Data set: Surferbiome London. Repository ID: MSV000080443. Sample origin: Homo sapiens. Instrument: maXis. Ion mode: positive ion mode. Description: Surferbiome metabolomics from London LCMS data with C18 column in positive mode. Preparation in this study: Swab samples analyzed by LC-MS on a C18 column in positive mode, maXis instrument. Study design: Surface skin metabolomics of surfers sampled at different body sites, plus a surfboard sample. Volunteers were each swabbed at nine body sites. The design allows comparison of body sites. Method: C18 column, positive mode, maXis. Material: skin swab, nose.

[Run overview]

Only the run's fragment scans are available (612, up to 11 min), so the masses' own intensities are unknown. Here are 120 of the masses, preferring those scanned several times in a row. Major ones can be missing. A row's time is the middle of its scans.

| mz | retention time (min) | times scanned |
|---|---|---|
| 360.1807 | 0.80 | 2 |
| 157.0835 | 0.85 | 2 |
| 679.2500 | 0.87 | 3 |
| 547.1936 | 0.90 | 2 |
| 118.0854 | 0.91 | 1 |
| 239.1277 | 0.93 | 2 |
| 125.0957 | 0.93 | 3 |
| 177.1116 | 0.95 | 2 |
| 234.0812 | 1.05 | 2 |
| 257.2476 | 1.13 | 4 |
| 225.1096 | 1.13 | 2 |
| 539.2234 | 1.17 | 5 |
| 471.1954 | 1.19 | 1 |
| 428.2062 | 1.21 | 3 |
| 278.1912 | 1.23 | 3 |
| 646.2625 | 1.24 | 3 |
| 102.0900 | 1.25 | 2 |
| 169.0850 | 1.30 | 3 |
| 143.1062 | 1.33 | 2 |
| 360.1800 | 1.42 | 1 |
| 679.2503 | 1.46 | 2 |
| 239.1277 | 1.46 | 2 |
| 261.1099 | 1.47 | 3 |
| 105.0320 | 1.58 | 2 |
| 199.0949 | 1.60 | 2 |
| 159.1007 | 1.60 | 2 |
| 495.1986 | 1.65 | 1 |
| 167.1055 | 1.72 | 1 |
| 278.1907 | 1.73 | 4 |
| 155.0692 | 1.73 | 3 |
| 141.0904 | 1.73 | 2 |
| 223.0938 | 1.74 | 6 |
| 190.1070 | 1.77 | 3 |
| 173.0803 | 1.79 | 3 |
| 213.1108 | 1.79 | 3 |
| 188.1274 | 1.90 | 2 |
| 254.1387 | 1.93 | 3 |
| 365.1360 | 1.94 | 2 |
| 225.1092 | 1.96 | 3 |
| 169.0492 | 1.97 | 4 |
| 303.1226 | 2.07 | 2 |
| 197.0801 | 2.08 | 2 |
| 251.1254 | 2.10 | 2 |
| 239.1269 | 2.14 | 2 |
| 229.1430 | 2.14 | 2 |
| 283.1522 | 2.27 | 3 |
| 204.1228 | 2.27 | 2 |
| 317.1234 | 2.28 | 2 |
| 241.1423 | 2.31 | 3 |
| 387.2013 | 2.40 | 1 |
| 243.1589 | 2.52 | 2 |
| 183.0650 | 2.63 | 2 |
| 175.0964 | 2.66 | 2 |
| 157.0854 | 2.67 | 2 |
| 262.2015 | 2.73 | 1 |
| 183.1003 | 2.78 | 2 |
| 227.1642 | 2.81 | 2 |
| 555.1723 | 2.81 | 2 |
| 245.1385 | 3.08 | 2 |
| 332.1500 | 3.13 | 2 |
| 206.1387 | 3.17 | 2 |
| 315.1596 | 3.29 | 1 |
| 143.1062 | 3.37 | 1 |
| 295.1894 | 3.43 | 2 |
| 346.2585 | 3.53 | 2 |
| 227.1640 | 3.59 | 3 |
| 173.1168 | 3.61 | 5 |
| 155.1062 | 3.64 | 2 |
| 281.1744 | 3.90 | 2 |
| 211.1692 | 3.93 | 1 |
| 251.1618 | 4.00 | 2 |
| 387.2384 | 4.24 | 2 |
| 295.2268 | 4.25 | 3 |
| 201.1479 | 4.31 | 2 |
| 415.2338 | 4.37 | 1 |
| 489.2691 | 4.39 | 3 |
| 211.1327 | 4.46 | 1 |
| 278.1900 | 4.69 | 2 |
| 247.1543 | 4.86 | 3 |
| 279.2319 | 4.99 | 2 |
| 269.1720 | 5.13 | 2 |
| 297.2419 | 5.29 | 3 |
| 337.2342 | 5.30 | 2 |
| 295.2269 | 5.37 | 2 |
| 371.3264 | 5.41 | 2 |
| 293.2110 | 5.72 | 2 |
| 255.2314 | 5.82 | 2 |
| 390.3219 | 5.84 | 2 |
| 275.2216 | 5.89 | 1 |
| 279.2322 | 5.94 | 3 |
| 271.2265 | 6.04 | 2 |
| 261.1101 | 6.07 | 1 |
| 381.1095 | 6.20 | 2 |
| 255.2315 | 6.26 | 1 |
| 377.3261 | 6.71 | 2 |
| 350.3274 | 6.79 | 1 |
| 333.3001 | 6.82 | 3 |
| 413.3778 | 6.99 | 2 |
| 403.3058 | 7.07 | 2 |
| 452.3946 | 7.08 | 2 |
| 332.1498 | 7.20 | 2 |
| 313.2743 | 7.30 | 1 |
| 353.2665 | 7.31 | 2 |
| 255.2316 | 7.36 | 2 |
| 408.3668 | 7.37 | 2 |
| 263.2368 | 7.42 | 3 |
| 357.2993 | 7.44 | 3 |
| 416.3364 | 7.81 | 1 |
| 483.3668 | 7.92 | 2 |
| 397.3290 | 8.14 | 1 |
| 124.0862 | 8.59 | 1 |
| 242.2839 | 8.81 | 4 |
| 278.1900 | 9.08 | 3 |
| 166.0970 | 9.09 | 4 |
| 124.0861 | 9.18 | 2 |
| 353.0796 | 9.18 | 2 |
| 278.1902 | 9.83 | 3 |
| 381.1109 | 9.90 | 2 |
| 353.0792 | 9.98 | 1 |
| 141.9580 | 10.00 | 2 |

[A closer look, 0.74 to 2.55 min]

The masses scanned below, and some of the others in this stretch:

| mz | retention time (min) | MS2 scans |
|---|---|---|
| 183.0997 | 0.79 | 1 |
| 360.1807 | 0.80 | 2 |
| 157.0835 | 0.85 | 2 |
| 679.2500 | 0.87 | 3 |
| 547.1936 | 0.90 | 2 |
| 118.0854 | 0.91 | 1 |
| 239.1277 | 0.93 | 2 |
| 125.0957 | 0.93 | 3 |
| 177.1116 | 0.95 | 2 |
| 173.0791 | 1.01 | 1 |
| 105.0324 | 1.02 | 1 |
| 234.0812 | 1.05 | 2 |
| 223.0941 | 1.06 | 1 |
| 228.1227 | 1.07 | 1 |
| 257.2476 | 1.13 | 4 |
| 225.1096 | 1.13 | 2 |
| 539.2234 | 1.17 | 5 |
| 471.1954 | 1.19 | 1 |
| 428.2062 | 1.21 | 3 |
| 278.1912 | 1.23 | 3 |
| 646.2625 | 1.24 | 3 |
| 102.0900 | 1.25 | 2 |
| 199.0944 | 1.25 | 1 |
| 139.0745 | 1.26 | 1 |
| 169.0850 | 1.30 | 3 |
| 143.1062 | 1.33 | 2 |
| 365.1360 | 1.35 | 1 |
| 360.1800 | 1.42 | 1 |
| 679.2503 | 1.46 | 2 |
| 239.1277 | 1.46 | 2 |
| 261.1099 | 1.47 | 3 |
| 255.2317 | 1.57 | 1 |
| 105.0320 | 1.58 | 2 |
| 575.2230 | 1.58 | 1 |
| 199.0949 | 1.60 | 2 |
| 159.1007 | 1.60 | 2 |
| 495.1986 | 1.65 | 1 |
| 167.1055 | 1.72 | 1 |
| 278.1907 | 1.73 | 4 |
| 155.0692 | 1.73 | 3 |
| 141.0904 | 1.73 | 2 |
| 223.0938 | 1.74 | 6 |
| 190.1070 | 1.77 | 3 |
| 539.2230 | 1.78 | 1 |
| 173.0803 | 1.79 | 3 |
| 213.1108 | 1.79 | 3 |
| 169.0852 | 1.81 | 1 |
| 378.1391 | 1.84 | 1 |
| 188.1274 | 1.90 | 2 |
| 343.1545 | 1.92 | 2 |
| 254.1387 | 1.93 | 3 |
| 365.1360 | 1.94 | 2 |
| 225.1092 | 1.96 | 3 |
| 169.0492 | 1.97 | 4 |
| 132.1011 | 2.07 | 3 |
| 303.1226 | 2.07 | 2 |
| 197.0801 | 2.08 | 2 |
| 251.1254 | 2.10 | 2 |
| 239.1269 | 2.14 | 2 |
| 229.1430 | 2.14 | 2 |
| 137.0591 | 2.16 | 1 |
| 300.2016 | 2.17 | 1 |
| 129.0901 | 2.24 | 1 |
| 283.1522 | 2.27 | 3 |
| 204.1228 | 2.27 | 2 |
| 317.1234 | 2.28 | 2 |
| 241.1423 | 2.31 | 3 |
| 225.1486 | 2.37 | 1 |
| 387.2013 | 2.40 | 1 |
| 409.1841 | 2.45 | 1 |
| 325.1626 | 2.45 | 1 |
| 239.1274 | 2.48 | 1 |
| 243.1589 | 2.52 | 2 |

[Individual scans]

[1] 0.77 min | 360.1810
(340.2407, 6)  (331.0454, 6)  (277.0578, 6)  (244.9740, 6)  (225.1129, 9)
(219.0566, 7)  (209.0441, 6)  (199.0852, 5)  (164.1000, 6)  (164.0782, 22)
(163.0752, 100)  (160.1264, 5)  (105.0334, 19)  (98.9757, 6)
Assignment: The ion is C20H26NO5+.
Annotated peaks: 105.0334: C7H5O+; 163.0752: C10H11O2+ loss of C10H15NO3; 209.0441: C10H9O5+ loss of C10H17N

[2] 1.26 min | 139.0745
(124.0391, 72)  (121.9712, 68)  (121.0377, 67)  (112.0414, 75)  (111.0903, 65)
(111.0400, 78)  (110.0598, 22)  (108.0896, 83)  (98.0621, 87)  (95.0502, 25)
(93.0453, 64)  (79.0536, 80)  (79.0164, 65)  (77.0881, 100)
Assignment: Precursor loses C2H4O2 to 79.0536. Fragments with one fitting formula: 110.0598 C6H8NO+, 79.0536 C6H7+. Formula: undetermined. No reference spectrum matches.

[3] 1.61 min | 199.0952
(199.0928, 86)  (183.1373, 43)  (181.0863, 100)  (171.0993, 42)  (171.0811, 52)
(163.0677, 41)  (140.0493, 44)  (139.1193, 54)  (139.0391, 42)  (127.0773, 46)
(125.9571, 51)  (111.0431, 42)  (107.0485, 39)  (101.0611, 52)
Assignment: Precursor loses CO to 171.0993. Fragments with one fitting formula: 139.0391 C7H7O3+. Formula: undetermined. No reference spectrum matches.

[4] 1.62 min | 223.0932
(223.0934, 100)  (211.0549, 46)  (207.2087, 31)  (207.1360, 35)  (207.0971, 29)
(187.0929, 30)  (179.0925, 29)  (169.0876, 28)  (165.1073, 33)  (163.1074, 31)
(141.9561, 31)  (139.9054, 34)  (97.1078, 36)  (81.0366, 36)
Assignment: Best ion formula, uncertain: C10H16NaO4+. A better scan would help confirm this. Much of the strong signal is not assigned to this ion.

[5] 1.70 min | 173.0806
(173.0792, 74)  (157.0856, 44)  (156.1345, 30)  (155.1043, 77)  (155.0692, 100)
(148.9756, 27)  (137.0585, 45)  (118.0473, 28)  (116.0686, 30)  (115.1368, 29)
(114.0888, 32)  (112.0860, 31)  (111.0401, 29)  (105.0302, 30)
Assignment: Best ion formula, uncertain: C8H13O4+. Much of the strong signal is not assigned to this ion.

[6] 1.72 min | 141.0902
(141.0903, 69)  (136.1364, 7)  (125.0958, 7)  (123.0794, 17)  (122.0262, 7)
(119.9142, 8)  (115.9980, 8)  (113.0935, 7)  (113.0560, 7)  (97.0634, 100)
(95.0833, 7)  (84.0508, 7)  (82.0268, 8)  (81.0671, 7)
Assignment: The ion is C8H13O2+. A better scan would help confirm this.
Annotated peaks: 97.0634: C6H9O+ loss of C2H4O; 123.0794: C8H11O+ loss of H2O; 141.0903: C8H13O2+ (precursor)

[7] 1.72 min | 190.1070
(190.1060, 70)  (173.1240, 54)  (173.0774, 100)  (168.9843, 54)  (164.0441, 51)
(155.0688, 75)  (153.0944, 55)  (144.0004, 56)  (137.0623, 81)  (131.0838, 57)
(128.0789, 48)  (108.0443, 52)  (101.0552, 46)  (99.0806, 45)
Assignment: Best ion formula, uncertain: C8H16NO4+. Much of the strong signal is not assigned to this ion.

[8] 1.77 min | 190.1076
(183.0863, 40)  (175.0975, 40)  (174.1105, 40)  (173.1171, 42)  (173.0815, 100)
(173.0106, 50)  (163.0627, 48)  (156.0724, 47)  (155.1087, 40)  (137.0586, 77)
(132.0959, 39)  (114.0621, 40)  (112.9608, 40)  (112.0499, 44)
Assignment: Best ion formula, uncertain: C8H16NO4+. Much of the strong signal is not assigned to this ion.

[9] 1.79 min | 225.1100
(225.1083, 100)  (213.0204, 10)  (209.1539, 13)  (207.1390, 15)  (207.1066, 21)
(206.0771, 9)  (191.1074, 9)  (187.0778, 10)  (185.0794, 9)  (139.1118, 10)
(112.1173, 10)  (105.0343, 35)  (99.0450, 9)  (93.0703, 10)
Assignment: Best ion formula, uncertain: C10H18NaO4+. The call may need more than this one scan.

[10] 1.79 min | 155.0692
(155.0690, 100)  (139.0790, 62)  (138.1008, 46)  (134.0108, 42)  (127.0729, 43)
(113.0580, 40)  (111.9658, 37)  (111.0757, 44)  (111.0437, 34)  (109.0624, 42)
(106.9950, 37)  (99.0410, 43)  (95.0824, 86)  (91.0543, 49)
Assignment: Precursor loses CO to 127.0729, C2H2O to 113.0580, CH2O2 to 109.0624. Fragments with one fitting formula: 91.0543 C7H7+. Possible markers: 91.0543 (benzyl or tropylium). Formula: undetermined. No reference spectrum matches.

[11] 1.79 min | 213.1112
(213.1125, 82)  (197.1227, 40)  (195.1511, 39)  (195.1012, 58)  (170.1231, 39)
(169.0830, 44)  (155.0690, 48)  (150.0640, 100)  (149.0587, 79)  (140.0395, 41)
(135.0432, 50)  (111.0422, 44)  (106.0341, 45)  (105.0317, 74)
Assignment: Best ion formula, uncertain: C11H17O4+. A better scan would help confirm this. Much of the strong signal is not assigned to this ion.

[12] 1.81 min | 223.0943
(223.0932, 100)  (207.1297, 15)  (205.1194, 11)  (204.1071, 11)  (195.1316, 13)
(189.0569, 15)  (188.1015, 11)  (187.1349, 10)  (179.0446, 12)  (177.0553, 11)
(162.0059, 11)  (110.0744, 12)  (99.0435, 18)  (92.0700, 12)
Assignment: Best ion formula, uncertain: C10H16NaO4+. A better scan would help confirm this.

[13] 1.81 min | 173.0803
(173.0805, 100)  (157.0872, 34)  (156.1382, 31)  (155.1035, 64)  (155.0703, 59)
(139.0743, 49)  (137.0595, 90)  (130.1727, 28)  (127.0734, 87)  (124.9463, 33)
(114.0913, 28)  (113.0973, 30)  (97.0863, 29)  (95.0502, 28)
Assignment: Best ion formula, uncertain: C8H13O4+. Much of the strong signal is not assigned to this ion.

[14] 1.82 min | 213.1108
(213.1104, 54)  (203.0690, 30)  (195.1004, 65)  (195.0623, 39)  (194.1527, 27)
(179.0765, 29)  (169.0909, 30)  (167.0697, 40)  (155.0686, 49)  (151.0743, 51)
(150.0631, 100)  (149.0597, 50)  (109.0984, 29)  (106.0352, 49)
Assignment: Precursor loses H2O to 195.1004. Formula: undetermined. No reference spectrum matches.

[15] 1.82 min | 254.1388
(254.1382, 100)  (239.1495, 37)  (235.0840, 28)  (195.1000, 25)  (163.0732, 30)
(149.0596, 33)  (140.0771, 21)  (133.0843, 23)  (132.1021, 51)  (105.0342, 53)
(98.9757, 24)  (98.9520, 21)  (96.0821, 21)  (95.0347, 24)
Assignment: Best ion formula, uncertain: C13H20NO4+. A better scan would help confirm this. Much of the strong signal is not assigned to this ion.

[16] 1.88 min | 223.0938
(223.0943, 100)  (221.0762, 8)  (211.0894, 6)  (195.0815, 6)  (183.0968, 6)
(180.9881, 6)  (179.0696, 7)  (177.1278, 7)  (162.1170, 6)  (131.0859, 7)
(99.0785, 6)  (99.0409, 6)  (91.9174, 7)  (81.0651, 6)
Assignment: Best ion formula, uncertain: C10H16NaO4+. A better scan would help confirm this.

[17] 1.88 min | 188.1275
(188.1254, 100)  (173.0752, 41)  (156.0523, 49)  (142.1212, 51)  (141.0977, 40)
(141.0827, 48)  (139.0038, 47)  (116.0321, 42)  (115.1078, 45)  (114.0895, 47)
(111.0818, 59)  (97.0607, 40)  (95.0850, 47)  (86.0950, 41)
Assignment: Precursor loses CH2O2 to 142.1212. Fragments with one fitting formula: 95.0850 C7H11+. Formula: undetermined. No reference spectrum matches.

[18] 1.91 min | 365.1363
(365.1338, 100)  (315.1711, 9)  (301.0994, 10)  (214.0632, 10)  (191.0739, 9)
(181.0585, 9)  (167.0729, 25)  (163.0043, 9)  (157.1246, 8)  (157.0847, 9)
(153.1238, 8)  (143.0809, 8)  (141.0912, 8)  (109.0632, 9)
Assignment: The ion is C20H22NaO5+. Another ion of the same compound would help confirm this.

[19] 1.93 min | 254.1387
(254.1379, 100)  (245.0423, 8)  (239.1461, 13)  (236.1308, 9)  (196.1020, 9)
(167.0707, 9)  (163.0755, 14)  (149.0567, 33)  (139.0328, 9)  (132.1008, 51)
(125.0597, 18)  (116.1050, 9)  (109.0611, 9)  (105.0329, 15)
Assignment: Best ion formula, uncertain: C13H20NO4+.

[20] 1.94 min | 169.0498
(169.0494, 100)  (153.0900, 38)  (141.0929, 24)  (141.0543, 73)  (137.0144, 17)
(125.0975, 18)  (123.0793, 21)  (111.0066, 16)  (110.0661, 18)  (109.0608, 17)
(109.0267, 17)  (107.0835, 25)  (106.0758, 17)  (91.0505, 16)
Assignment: The ion is C8H9O4+. Much of the strong signal is not assigned to this ion.

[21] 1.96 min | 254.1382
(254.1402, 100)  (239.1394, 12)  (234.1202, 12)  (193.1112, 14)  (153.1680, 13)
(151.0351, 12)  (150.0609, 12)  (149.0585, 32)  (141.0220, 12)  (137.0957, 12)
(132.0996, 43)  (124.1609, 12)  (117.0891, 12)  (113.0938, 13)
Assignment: Fragments with one fitting formula: 137.0957 C9H13O+. Formula: undetermined. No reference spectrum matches.

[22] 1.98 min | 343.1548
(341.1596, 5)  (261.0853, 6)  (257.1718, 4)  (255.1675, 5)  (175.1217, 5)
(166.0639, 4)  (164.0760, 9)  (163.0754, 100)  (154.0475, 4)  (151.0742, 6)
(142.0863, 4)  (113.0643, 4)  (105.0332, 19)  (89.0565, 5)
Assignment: [M+H]+ of C20H22O5; probably Di(propylene glycol) dibenzoate, CC(COCC(C)OC(=O)c1ccccc1)OC(=O)c1ccccc1 or a near isomer.
Candidates for C20H22O5 [M+H]+, with the chance of each: Di(propylene glycol) dibenzoate, CC(COCC(C)OC(=O)c1ccccc1)OC(=O)c1ccccc1: 0.43; 2-(2-benzoyloxypropoxy)propyl benzoate, CC(COC(=O)c1ccccc1)OCC(C)OC(=O)c1ccccc1: 0.11; 3-(3-benzoyloxypropoxy)propyl benzoate, O=C(OCCCOCCCOC(=O)c1ccccc1)c1ccccc1: 0.07; other: 0.39
Annotated peaks: 105.0332: C7H5O+; 151.0742: C9H11O2+ loss of C11H12O3; 163.0754: C10H11O2+ loss of C10H12O3

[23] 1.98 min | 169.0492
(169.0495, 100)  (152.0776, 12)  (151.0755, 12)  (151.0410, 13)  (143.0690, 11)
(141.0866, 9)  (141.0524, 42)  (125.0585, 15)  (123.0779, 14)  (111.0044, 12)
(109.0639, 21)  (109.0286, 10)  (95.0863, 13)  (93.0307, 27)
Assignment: Best ion formula, uncertain: C8H9O4+.

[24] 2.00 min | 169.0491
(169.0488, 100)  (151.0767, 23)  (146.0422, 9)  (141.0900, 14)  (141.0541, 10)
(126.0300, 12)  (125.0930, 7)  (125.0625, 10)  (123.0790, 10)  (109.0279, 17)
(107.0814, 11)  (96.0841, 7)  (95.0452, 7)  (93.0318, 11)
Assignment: Best ion formula, uncertain: C8H9O4+.

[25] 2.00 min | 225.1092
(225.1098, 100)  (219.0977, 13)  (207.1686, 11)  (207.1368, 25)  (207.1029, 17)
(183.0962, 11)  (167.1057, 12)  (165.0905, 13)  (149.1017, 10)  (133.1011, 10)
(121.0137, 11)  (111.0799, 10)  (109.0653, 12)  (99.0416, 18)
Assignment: Best ion formula, uncertain: C10H18NaO4+. The call may need more than this one scan.

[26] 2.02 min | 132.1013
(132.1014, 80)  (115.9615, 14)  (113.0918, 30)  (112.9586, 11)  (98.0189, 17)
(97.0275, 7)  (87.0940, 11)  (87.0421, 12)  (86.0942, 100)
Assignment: The ion is C6H14NO2+. A better scan would help confirm this.

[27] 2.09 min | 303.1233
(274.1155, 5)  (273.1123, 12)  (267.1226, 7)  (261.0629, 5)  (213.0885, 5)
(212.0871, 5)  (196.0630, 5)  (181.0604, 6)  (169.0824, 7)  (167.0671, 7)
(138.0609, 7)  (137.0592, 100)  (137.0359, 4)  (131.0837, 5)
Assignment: The ion is C17H19O5+.
Annotated peaks: 137.0592: C8H9O2+ loss of C9H10O3; 273.1123: C16H17O4+ loss of CH2O

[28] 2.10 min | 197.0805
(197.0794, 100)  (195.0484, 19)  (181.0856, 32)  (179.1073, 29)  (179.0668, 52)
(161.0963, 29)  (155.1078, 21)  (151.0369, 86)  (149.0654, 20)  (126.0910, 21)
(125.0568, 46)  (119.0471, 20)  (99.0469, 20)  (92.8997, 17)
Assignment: Best ion formula, uncertain: C10H13O4+. Much of the strong signal is not assigned to this ion.

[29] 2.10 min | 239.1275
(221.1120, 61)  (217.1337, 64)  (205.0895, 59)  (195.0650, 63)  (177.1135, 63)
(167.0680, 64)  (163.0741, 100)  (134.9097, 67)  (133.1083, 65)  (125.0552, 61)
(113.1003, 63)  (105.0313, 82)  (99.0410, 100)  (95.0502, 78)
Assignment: Best ion formula, uncertain: C13H19O4+. Much of the strong signal is not assigned to this ion.

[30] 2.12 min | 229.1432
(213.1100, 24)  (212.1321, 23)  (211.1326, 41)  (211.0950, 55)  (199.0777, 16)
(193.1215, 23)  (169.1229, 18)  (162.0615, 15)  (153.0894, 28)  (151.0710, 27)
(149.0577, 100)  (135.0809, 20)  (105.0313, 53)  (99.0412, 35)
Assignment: Best ion formula, uncertain: C12H21O4+. Much of the strong signal is not assigned to this ion.

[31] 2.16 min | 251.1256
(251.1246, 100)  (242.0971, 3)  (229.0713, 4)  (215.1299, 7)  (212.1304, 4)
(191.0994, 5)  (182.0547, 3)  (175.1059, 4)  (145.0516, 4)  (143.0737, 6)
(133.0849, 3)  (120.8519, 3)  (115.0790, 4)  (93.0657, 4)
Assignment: The ion is C12H20NaO4+. Another ion of the same compound would help confirm this.

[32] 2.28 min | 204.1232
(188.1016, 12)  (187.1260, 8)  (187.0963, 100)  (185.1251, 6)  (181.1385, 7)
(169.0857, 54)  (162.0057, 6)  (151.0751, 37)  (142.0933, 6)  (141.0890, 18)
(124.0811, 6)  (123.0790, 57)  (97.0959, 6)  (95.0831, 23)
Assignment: C9H18NO4+; most likely C9H14O4 as [M+NH4]+. No structure assigned. A better scan would help confirm this.
Candidates for C9H14O4 [M+NH4]+, with the chance of each: 5-(2-Methylpropyl)tetrahydro-2-oxo-3-furancarboxylic acid, CC(C)CC1CC(C(=O)O)C(=O)O1: 0.11; 5-Butyltetrahydro-2-oxo-3-furancarboxylic acid, CCCCC1CC(C(=O)O)C(=O)O1: 0.04; 3-(Carboxymethyl)-2,2-dimethylcyclobutanecarboxylic acid, CC1(C)C(CC(=O)O)CC1C(=O)O: 0.03; 4-butyl-5-oxooxolane-2-carboxylic acid, CCCCC1CC(C(=O)O)OC1=O: 0.03; other: 0.79
Annotated peaks: 123.0790: C8H11O+; 151.0751: C9H11O2+ loss of 2 H2O + NH3; 169.0857: C9H13O3+ loss of H2O + NH3; 187.0963: C9H15O4+ loss of NH3

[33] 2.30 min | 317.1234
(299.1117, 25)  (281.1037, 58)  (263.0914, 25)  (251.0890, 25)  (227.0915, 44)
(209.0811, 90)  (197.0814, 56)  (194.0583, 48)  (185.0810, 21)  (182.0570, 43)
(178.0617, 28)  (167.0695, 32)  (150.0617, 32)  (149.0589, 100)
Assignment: C14H21O8+; most likely C14H20O8 as [M+H]+. No structure assigned.
Annotated peaks: 149.0589: C9H9O2+ loss of C5H12O6; 167.0695: C9H11O3+ loss of C5H10O5; 178.0617: C10H10O3+•; 182.0570: C9H10O4+•; 185.0810: C9H13O4+ loss of C5H8O4; 209.0811: C11H13O4+ loss of C3H8O4; 227.0915: C11H15O5+ loss of C3H6O3; 251.0890: C13H15O5+; 263.0914: C14H15O5+ loss of 3 H2O; 299.1117: C14H19O7+ loss of H2O

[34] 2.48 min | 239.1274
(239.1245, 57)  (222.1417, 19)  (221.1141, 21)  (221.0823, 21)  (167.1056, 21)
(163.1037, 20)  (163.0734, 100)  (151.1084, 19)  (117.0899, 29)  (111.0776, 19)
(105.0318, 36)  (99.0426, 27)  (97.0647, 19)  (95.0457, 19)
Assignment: Fragments with one fitting formula: 97.0647 C6H9O+. Formula: undetermined. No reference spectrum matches.

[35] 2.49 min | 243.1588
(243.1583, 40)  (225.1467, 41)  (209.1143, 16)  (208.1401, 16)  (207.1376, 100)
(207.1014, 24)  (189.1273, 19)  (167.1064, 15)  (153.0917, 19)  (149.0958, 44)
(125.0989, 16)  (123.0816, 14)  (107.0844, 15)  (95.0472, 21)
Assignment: The ion is C13H23O4+.
Annotated peaks: 107.0844: C8H11+ loss of C5H12O4; 149.0958: C10H13O+; 167.1064: C10H15O2+ loss of C3H8O2; 189.1273: C13H17O+ loss of 3 H2O; 207.1376: C13H19O2+ loss of 2 H2O; 225.1467: C13H21O3+ loss of H2O; 243.1583: C13H23O4+ (precursor)

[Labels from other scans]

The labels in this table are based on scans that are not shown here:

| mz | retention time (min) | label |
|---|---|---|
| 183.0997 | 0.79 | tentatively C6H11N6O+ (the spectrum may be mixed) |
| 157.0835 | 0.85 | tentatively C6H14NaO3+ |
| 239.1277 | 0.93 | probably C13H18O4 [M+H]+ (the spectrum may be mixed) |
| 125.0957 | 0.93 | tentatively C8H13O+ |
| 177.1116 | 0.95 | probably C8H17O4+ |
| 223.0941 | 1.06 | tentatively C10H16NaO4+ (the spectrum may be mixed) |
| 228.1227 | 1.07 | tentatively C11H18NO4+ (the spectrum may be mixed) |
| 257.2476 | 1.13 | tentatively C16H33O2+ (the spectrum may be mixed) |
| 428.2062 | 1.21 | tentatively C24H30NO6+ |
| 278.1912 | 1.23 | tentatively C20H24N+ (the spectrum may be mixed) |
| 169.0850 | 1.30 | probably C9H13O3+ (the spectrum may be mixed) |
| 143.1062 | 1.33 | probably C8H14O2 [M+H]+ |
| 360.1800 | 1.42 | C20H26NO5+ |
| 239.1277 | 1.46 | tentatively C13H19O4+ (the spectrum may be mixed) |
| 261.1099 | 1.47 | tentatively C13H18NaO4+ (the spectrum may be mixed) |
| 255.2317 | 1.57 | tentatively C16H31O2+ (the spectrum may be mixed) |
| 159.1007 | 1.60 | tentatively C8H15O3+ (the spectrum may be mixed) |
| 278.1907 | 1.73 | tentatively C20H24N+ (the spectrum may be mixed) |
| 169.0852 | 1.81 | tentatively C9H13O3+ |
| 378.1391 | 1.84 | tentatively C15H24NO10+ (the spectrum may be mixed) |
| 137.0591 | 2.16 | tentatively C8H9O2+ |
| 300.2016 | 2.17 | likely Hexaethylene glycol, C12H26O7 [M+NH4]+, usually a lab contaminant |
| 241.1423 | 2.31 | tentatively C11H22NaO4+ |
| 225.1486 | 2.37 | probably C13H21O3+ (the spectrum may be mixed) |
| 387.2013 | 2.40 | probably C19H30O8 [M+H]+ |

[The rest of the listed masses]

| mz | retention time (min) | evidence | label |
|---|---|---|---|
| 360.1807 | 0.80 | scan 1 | C20H26NO5+ |
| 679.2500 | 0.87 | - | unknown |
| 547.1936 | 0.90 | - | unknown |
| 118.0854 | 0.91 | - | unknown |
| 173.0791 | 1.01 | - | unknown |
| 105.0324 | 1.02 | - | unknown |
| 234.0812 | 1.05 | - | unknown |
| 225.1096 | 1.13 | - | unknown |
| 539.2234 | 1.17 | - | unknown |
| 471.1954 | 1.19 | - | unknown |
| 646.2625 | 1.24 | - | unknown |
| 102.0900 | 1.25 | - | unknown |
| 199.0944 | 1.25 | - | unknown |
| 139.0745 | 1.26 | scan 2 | unknown |
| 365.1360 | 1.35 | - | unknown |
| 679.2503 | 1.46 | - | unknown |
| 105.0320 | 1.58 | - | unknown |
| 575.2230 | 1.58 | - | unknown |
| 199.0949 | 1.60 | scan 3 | unknown |
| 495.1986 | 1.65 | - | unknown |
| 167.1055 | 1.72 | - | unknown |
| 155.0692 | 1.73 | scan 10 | unknown |
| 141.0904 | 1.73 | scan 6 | probably C8H13O2+ |
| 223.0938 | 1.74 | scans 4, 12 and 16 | tentatively C10H16NaO4+ (the spectrum may be mixed) |
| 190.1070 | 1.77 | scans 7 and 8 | tentatively C8H16NO4+ (the spectrum may be mixed) |
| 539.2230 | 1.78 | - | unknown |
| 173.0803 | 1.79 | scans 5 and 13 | tentatively C8H13O4+ (the spectrum may be mixed) |
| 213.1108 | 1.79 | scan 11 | tentatively C11H17O4+ (the spectrum may be mixed) |
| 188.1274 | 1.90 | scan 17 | unknown |
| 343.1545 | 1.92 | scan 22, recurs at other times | likely Di(propylene glycol) dibenzoate or an isomer, C20H22O5 [M+H]+, usually a lab contaminant (perhaps background, or a peak's tail) |
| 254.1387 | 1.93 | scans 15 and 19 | tentatively C13H20NO4+ (the spectrum may be mixed) |
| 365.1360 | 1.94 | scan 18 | probably C20H22NaO5+ |
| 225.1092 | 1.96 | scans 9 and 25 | tentatively C10H18NaO4+ |
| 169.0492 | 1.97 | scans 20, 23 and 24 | probably C8H9O4+ (the spectrum may be mixed) |
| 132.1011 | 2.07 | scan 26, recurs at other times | probably C6H14NO2+ (perhaps background, or a peak's tail) |
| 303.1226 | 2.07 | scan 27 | C17H19O5+ |
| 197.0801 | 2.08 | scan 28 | tentatively C10H13O4+ (the spectrum may be mixed) |
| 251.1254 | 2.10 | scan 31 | probably C12H20NaO4+ |
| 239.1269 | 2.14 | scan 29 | tentatively C13H19O4+ (the spectrum may be mixed) |
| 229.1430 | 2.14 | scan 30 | tentatively C12H21O4+ (the spectrum may be mixed) |
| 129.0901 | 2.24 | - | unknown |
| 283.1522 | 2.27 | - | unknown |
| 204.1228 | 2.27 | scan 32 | probably C9H14O4 [M+NH4]+ |
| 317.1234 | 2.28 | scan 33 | probably C14H20O8 [M+H]+ |
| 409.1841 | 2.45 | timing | probably [M+Na]+ of the molecule that gives 387.2013 (C19H30O8) |
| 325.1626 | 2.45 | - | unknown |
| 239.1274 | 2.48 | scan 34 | unknown |
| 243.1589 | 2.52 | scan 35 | C13H23O4+ |

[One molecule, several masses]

- At 2.40 min, 2 masses probably come from one molecule, C19H30O8: 387.2013 [M+H]+ and 409.1841 [M+Na]+.